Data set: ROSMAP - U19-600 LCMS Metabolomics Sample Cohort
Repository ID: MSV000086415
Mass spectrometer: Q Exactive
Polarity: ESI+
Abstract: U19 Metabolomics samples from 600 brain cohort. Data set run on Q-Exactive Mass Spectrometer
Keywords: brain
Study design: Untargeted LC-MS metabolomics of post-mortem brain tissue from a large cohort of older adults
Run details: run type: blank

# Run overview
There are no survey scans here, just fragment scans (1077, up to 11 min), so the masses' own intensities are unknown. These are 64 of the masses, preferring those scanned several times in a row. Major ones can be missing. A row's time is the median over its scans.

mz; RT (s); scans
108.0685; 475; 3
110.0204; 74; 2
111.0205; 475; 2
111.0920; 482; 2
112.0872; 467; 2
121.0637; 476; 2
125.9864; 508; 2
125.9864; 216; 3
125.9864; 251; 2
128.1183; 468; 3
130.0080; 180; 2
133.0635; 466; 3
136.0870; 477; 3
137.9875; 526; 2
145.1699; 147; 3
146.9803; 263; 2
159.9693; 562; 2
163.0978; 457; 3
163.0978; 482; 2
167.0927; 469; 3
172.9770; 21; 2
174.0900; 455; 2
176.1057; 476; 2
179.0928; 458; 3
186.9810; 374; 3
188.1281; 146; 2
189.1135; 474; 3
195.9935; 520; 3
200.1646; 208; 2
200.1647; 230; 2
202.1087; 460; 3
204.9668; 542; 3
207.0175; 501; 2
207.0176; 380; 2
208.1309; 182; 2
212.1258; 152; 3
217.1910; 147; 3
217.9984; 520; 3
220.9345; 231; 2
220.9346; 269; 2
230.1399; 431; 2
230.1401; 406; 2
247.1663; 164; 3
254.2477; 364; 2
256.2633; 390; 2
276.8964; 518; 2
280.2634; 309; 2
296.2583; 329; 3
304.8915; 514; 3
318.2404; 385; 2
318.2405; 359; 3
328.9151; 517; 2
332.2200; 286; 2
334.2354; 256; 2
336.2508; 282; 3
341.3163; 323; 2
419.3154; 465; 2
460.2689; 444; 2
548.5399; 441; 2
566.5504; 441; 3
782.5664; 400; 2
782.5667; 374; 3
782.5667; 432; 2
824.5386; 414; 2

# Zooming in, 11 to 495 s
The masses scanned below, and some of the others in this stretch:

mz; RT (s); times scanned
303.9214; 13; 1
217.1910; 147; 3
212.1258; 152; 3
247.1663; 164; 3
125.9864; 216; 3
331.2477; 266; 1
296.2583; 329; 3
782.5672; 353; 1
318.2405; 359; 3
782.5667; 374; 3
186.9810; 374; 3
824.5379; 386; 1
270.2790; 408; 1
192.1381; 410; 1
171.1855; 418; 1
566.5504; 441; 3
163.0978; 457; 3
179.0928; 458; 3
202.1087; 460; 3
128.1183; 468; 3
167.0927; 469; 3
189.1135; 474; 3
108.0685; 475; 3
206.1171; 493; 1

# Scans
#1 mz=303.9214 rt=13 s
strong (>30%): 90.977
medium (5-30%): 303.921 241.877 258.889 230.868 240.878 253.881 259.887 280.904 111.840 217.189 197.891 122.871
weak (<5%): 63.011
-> Reads as inorganic or metal-containing ion. Confidence 0.80.

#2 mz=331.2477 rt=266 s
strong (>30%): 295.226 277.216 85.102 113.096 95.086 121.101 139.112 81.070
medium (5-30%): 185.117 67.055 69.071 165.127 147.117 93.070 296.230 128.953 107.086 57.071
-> Likely formula C18H34O5 ([M+H]+, ion C18H35O5+). Confidence 0.97.
Peak formulas, by exact mass: 57.071 = C4H9+; 67.055 = C5H7+; 69.071 = C5H9+; 81.070 = C6H9+; 85.102 = C6H13+; 93.070 = C7H9+; 95.086 = C7H11+; 107.086 = C8H11+; 113.096 = C7H13O+; 121.101 = C9H13+; 139.112 = C9H15O+ (C9H20O4 lost); 147.117 = C11H15+; 165.127 = C11H17O+; 185.117 = C10H17O3+ (C8H18O2 lost); 277.216 = C18H29O2+ (3 H2O lost)

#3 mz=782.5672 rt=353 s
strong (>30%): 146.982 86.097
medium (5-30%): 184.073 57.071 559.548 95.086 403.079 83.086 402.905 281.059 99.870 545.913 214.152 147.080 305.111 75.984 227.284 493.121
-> Best ion formula, uncertain: C42H82NNaO8P+. Confidence 0.51.
Peak formulas, by exact mass: 57.071 = C4H9+; 83.086 = C6H11+; 86.097 = C5H12N+; 95.086 = C7H11+; 146.982 = C2H5NaO4P+; 147.080 = C10H11O+; 559.548 = C38H71O2+

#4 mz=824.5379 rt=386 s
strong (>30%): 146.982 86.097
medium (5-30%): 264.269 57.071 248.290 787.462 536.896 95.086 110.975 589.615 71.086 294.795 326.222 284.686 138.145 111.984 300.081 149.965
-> Formula: undetermined. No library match.

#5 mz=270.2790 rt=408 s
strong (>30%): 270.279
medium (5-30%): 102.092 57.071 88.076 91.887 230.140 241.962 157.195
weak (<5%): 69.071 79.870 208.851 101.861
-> Likely formula C17H35NO ([M+H]+, ion C17H36NO+). Confidence 0.94.
Possible structures for C17H35NO [M+H]+ (probability): Heptadecanamide, CCCCCCCCCCCCCCCCC(N)=O: 0.46; Capsi-amide, CC(=O)NCCCCCCCCCCCCC(C)C: 0.06; other: 0.48
Peak formulas, by exact mass: 57.071 = C4H9+; 69.071 = C5H9+; 88.076 = C4H10NO+ (C13H26 lost); 102.092 = C5H12NO+ (C12H24 lost); 157.195 = C11H25+ (C6H11NO lost); 270.279 = precursor

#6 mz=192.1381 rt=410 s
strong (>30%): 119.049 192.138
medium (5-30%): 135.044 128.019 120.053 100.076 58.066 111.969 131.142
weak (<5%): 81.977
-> Ion formula C12H18NO+; adduct and structure open. Confidence 1.00. Class: Benzene and substituted derivatives.
Peak formulas, by exact mass: 58.066 = C3H8N+ (C9H10O lost); 100.076 = C5H10NO+ (C7H8 lost); 119.049 = C8H7O+ (C4H11N lost); 192.138 = precursor

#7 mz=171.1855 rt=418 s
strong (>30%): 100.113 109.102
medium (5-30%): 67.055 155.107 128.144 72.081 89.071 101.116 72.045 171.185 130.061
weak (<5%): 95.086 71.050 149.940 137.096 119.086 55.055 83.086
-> Likely formula C10H22N2 ([M+H]+, ion C10H23N2+). Confidence 0.91.
Peak formulas, by exact mass: 67.055 = C5H7+; 72.081 = C4H10N+ (C6H13N lost); 100.113 = C6H14N+ (C4H9N lost); 128.144 = C8H18N+ (C2H5N lost); 171.185 = precursor

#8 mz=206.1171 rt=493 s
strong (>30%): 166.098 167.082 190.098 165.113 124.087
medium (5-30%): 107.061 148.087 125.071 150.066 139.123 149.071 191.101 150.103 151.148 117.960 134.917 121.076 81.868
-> Formula: undetermined. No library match.

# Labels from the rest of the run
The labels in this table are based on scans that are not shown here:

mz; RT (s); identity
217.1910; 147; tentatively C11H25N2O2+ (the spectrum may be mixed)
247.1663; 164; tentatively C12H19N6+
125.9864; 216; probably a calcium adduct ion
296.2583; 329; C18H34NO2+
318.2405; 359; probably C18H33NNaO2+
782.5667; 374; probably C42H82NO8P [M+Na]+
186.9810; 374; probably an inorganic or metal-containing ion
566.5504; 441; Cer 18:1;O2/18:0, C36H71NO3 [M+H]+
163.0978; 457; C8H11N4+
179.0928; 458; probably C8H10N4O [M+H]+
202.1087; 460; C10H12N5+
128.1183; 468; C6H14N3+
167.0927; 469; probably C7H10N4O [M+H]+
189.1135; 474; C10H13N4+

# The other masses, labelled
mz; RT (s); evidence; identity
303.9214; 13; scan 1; probably an inorganic or metal-containing ion
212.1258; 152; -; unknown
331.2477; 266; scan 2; probably C18H34O5 [M+H]+
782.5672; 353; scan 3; tentatively C42H82NNaO8P+
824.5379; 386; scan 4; unknown
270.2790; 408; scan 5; probably C17H35NO [M+H]+
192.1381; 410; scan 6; C12H18NO+
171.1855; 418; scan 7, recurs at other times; probably C10H22N2 [M+H]+ (perhaps background, or a peak's tail)
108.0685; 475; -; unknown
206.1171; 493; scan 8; unknown